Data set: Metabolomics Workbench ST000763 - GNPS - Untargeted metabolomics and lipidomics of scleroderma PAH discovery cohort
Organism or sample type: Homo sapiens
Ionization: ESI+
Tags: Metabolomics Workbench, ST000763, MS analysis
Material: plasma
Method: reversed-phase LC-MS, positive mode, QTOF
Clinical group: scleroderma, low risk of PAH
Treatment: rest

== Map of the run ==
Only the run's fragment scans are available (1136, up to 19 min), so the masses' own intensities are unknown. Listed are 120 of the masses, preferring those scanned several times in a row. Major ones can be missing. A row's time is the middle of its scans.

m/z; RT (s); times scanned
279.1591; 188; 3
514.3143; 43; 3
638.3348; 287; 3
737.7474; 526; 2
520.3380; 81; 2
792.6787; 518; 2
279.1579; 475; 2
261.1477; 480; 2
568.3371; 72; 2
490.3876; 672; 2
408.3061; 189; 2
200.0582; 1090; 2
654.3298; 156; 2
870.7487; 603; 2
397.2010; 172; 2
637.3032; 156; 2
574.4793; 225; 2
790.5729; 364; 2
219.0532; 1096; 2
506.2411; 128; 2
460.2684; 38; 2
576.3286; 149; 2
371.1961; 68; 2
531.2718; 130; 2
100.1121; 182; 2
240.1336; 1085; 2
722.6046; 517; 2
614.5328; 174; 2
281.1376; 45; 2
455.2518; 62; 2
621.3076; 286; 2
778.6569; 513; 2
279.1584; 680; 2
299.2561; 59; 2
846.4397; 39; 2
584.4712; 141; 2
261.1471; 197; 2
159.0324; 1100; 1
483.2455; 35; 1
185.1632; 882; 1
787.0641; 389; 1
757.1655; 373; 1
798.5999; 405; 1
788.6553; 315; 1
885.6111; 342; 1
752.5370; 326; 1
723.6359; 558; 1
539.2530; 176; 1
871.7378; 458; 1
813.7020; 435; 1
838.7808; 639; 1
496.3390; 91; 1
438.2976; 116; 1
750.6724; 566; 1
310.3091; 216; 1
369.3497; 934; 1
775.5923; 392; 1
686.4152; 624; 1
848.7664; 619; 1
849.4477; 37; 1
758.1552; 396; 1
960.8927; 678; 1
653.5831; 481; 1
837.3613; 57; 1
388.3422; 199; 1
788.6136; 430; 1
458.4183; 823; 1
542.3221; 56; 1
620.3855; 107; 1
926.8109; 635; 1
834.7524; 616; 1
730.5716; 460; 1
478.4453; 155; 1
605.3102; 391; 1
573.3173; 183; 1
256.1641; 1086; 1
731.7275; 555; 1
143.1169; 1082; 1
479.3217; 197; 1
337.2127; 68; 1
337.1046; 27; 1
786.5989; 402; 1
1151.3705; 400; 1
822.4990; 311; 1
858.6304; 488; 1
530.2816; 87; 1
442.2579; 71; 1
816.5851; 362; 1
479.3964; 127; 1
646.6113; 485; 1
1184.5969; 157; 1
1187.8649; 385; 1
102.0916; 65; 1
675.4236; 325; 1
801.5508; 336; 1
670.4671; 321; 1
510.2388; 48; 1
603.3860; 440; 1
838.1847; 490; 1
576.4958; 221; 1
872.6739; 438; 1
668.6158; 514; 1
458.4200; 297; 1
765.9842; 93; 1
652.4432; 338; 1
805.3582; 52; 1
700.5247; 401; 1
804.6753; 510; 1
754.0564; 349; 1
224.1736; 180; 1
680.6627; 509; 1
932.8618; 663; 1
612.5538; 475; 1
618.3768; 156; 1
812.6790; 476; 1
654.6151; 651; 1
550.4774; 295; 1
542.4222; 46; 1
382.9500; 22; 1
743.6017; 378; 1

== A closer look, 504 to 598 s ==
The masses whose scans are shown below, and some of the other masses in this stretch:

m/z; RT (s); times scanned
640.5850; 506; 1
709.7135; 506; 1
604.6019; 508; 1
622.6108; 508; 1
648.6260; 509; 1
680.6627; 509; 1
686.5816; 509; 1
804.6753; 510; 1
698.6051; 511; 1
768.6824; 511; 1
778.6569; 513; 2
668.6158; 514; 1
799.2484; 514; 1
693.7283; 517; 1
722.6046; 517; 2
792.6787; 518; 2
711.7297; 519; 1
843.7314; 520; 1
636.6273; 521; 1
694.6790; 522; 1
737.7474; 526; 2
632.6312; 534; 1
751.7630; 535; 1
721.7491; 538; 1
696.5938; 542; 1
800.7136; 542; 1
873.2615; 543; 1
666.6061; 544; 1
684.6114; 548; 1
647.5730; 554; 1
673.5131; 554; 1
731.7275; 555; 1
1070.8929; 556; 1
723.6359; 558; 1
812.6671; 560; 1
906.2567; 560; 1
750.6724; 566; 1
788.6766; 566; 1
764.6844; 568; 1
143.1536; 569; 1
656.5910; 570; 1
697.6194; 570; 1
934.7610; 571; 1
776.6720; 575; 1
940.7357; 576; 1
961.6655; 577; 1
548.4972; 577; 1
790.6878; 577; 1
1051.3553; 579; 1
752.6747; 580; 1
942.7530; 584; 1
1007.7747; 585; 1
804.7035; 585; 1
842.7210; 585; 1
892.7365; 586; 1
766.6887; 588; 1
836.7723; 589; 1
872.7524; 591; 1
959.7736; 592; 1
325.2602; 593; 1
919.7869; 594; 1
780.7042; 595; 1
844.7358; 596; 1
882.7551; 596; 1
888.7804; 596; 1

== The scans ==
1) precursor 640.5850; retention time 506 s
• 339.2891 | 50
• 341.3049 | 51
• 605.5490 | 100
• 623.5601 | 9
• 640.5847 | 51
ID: C39H78NO5+; most likely C39H74O5 as [M+NH4]+. No structure assigned. Estimated probability 1.00.
Annotated peaks:
  339.2891 C21H39O3+
  341.3049 C21H41O3+
  605.5490 C39H73O4+ loss of H2O + NH3
  623.5601 C39H75O5+ loss of NH3
  640.5847 C39H78NO5+ (precursor)

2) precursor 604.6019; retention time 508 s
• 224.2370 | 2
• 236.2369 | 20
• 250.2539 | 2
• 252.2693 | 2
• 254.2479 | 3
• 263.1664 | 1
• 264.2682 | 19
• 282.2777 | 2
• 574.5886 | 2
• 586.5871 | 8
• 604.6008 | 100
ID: The ion is C40H78NO2+. Estimated probability 0.99. Likely class: Sphingolipids.
Annotated peaks:
  224.2370 C15H30N+
  236.2369 C16H30N+
  250.2539 C17H32N+
  252.2693 C17H34N+
  254.2479 C16H32NO+
  264.2682 C18H34N+
  282.2777 C18H36NO+
  574.5886 C39H76NO+ loss of CH2O
  604.6008 C40H78NO2+ (precursor)

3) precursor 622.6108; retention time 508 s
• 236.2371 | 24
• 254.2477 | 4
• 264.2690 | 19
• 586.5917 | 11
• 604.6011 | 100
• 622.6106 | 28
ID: The ion is C40H80NO3+. Estimated probability 1.00. Likely class: Sphingolipids.
Annotated peaks:
  236.2371 C16H30N+
  264.2690 C18H34N+
  586.5917 C40H76NO+ loss of 2 H2O
  604.6011 C40H78NO2+ loss of H2O
  622.6106 C40H80NO3+ (precursor)

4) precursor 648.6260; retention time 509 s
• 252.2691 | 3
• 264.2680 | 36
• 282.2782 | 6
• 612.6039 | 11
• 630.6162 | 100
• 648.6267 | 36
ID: Level 3: Cer 18:1;O2/24:1 | C42H81NO3 | [M+H]+. Double-bond positions are not determined.
Annotated peaks:
  264.2680 C18H34N+
  282.2782 C18H36NO+
  612.6039 C42H78NO+ loss of 2 H2O
  630.6162 C42H80NO2+ loss of H2O
  648.6267 C42H82NO3+ (precursor)

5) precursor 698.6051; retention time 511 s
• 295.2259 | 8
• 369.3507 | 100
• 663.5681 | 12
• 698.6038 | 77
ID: C45H80NO4+; most likely C45H76O4 as [M+NH4]+. No structure assigned. Estimated probability 0.99. Likely class: Steroids and steroid derivatives.
Annotated peaks:
  295.2259 C18H31O3+
  369.3507 C27H45+
  663.5681 C45H75O3+ loss of H2O + NH3
  698.6038 C45H80NO4+ (precursor)

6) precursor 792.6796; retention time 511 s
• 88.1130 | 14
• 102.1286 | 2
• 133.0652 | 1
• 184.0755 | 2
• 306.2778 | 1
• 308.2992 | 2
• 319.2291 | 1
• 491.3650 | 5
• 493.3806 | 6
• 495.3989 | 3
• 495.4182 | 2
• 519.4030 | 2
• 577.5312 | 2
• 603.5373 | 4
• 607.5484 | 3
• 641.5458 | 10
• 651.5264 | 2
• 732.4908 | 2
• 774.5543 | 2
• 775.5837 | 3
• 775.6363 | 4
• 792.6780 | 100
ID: Small ions: 102.1286 C6H16N+, 88.1130 C5H14N+.

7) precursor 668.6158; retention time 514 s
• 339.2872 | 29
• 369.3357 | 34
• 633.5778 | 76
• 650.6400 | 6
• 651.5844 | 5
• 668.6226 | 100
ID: Fragments are those of a diacylglycerol. Mass fits DG 18:1_20:0, C41H78O5, as [M+NH4]+.
Annotated peaks:
  339.2872 C21H39O3+
  369.3357 C23H45O3+
  633.5778 C41H77O4+ loss of H2O + NH3
  668.6226 C41H82NO5+ (precursor)

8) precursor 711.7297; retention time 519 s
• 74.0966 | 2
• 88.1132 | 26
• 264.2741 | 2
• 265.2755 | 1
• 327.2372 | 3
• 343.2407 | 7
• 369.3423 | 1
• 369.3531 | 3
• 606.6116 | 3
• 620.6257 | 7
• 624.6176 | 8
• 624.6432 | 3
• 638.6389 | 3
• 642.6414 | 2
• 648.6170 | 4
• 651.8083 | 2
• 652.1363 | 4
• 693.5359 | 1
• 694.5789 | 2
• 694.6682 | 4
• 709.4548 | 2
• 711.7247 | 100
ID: Small ions: 88.1132 C5H14N+, 74.0966 C4H12N+.

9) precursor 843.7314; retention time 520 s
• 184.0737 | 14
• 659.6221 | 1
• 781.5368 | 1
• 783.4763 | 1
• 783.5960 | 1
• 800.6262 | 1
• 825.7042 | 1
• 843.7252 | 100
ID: SM 44:1;O2, C49H99N2O6P, [M+H]+; sphingomyelin by its class-specific fragments.
Annotated peaks:
  184.0737 C5H15NO4P+
  843.7252 C49H100N2O6P+ (precursor)

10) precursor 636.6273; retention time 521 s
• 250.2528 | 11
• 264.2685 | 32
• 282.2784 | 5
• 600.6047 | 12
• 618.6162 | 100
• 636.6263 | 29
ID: Level 3: Cer 41:1;O2 | C41H81NO3 | [M+H]+. Sum composition; the individual chains are not resolved.
Annotated peaks:
  250.2528 C17H32N+
  264.2685 C18H34N+
  282.2784 C18H36NO+
  600.6047 C41H78NO+ loss of 2 H2O
  618.6162 C41H80NO2+ loss of H2O
  636.6263 C41H82NO3+ (precursor)

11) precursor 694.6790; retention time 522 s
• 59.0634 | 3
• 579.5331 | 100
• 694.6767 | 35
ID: Reads as inorganic or metal-containing ion. Estimated probability 0.80.

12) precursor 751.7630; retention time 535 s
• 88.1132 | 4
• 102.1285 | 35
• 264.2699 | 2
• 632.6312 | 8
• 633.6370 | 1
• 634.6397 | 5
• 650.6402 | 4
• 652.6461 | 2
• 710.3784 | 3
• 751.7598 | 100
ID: Small ions: 102.1285 C6H16N+, 88.1132 C5H14N+. Ranked ion formulas (unconfirmed): C48H99N2O3+ 0.27.

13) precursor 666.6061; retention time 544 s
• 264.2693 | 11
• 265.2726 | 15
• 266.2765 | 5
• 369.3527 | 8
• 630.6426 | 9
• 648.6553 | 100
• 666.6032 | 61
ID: Best ion formula, uncertain: C45H78NO2+. The selected precursor is its M+2 isotope peak.

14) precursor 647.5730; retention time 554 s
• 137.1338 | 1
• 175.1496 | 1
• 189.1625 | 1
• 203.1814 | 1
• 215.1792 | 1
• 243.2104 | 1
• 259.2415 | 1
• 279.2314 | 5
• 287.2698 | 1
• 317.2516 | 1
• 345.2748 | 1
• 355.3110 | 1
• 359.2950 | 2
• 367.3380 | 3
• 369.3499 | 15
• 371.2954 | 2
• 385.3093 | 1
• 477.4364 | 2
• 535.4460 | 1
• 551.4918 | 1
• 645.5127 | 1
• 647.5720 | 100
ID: Probably CE 18:3, C45H74O2, as [M+H]+. Estimated probability 0.89.
Annotated peaks:
  215.1792 C16H23+
  243.2104 C18H27+
  259.2415 C19H31+
  279.2314 C18H31O2+
  359.2950 C24H39O2+
  367.3380 C27H43+
  369.3499 C27H45+
  371.2954 C25H39O2+
  385.3093 C26H41O2+
  647.5720 C45H75O2+ (precursor)

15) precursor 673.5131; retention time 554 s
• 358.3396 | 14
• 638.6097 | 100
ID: Reads as inorganic or metal-containing ion. Estimated probability 0.80.

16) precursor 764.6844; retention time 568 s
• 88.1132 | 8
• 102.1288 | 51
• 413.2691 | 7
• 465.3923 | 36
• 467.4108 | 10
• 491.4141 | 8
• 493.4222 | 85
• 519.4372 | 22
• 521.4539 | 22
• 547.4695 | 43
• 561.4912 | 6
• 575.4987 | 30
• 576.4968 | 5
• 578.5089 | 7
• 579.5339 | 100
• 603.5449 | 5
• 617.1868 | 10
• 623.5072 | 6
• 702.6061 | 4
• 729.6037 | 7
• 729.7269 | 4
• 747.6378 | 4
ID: Small ions: 102.1288 C6H16N+, 88.1132 C5H14N+.

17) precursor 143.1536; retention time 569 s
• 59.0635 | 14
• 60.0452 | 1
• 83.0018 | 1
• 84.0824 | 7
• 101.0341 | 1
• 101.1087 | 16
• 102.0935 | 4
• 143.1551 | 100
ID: Best ion formula, uncertain: C8H19N2+. The call may need more than this one scan.

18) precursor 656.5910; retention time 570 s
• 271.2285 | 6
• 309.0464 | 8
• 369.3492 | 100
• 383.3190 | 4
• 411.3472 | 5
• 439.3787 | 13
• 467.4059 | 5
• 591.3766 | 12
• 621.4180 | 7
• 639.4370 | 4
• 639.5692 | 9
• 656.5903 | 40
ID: C43H78NO3+; most likely C43H74O3 as [M+NH4]+. No structure assigned. Estimated probability 0.74.
Annotated peaks:
  271.2285 C16H31O3+
  369.3492 C27H45+
  439.3787 C30H49NO+•
  639.5692 C43H75O3+ loss of NH3
  656.5903 C43H78NO3+ (precursor)

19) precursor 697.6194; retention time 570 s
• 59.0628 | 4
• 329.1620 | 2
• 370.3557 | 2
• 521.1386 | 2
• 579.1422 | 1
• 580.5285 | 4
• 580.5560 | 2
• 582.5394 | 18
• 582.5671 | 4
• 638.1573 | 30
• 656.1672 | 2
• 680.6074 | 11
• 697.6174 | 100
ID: Reads as inorganic or metal-containing ion. A better scan would help confirm this. Estimated probability 0.78.

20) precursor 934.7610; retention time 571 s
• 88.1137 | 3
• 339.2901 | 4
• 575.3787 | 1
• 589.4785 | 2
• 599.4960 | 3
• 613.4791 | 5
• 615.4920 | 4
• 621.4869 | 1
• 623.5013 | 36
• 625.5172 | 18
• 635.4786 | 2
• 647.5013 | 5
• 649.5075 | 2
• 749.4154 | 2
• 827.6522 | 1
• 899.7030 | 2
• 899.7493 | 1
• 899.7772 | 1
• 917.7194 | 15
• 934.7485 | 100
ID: Best ion formula, uncertain: C54H105NNaO9+. Another ion of the same compound would help confirm this. Estimated probability 0.59.
Annotated peaks:
  339.2901 C21H39O3+
  589.4785 C35H66NaO5+
  615.4920 C37H68NaO5+

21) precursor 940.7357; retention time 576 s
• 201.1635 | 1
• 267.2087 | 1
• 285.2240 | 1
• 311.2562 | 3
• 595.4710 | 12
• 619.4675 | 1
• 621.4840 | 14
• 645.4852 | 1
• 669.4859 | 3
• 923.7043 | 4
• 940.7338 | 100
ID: The ion is C61H98NO6+. Estimated probability 0.99. Likely class: Glycerolipids.
Annotated peaks:
  201.1635 C15H21+
  311.2562 C19H35O3+
  595.4710 C39H63O4+
  621.4840 C41H65O4+
  669.4859 C45H65O4+
  940.7338 C61H98NO6+ (precursor)

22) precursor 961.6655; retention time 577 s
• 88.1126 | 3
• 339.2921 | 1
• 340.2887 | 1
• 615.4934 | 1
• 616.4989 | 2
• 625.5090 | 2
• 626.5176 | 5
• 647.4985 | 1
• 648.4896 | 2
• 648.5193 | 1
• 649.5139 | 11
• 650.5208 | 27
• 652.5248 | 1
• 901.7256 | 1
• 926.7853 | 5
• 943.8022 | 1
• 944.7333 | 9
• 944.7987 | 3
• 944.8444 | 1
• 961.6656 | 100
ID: Best ion formula, uncertain: C61H94KO6+.
Annotated peaks:
  625.5090 C43H70K+
  626.5176 C43H71K+•
  961.6656 C61H94KO6+ (precursor)

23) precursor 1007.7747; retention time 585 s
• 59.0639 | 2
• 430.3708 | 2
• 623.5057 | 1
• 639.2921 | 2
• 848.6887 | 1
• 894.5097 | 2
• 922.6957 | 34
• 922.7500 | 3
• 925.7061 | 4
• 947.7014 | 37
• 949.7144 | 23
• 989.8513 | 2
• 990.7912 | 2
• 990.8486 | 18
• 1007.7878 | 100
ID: Best ion formula, uncertain: C65H103N2O6+. Another ion of the same compound would help confirm this. Estimated probability 0.82.
Annotated peaks:
  430.3708 C28H48NO2+
  922.6957 C60H92NO6+ loss of C5H11N
  947.7014 C62H93NO6+•
  949.7144 C62H95NO6+•
  1007.7878 C65H103N2O6+ (precursor)

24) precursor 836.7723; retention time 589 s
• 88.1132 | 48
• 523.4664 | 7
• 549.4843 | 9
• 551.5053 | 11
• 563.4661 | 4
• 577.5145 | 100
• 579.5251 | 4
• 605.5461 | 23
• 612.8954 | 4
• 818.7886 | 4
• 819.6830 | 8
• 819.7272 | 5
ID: Best ion formula, uncertain: C52H102NO6+. A better scan would help confirm this.

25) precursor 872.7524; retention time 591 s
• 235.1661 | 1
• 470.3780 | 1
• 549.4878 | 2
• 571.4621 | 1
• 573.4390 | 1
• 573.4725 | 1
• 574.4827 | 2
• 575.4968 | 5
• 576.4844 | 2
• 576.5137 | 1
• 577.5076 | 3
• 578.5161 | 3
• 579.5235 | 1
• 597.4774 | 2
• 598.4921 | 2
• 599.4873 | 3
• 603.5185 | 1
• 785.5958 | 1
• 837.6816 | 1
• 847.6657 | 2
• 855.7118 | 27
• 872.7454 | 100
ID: Best ion formula, uncertain: C55H100NO6+. The selected precursor is its M+2 isotope peak.

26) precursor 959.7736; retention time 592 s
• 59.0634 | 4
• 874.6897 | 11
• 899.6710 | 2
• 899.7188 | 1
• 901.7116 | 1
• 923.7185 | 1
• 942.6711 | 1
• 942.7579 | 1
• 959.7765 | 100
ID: Best ion formula, uncertain: C61H103N2O6+. Another ion of the same compound would help confirm this. Estimated probability 0.66.
Annotated peaks:
  874.6897 C56H92NO6+ loss of C5H11N
  942.7579 C61H100NO6+ loss of NH3
  959.7765 C61H103N2O6+ (precursor)

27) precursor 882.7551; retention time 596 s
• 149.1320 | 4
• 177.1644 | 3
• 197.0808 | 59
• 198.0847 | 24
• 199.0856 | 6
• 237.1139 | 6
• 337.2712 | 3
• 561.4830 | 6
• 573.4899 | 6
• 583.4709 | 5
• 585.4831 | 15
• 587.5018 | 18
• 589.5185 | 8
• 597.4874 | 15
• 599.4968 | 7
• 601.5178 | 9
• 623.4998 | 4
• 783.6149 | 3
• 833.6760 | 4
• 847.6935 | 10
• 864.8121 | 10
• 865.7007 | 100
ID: The ion is C56H100NO6+.

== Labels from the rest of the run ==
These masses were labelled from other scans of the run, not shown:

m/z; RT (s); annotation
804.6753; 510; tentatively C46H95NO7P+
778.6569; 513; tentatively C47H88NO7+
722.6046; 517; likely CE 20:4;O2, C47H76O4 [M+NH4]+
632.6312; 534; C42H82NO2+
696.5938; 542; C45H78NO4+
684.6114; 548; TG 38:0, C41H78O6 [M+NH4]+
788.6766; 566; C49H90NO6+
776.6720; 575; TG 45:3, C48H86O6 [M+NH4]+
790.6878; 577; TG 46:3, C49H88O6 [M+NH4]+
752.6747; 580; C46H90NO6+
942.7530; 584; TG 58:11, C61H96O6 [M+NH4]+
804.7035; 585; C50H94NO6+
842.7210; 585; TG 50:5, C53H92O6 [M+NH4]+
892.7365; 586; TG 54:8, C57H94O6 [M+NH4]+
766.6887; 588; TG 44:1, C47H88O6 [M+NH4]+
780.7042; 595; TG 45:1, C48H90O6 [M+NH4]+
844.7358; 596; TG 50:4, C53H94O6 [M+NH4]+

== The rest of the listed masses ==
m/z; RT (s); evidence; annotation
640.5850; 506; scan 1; probably C39H74O5 [M+NH4]+
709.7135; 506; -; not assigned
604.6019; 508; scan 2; C40H78NO2+
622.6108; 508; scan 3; C40H80NO3+
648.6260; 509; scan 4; Cer 18:1;O2/24:1, C42H81NO3 [M+H]+
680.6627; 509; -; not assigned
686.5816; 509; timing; probably [M+K]+ of the molecule that gives 648.6260 (Cer 18:1;O2/24:1)
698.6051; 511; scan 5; probably C45H76O4 [M+NH4]+
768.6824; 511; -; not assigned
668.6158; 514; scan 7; DG 18:1_20:0, C41H78O5 [M+NH4]+
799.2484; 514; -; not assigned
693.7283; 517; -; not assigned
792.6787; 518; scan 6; not assigned
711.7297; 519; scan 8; not assigned
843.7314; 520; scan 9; SM 44:1;O2, C49H99N2O6P [M+H]+
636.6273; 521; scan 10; Cer 41:1;O2, C41H81NO3 [M+H]+
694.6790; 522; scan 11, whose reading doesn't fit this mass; not assigned
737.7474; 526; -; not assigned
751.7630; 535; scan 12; not assigned
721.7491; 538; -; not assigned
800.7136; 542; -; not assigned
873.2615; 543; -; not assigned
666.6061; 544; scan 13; perhaps an isotope peak of C45H78NO2+
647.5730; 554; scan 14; likely CE 18:3, C45H74O2 [M+H]+
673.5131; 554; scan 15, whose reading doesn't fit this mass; not assigned
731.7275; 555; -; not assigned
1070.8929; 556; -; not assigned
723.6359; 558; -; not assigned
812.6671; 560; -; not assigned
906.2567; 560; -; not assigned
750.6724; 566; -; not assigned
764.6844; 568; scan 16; not assigned
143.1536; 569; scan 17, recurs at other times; tentatively C8H19N2+ (perhaps background, or a peak's tail)
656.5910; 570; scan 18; probably C43H74O3 [M+NH4]+
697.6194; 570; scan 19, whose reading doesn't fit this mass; not assigned
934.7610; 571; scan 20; tentatively C54H105NNaO9+
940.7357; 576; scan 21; C61H98NO6+
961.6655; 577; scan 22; tentatively C61H94KO6+
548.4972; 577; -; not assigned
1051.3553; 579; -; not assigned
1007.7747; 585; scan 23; tentatively C65H103N2O6+
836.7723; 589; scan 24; tentatively C52H102NO6+
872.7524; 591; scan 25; perhaps an isotope peak of C55H100NO6+
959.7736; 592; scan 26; tentatively C61H103N2O6+
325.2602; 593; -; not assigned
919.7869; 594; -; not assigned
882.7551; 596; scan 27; probably C56H100NO6+
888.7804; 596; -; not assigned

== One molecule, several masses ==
- At 509 s, 2 masses probably come from one molecule, Cer 18:1;O2/24:1 (C42H81NO3): 648.6260 [M+H]+ and 686.5816 [M+K]+.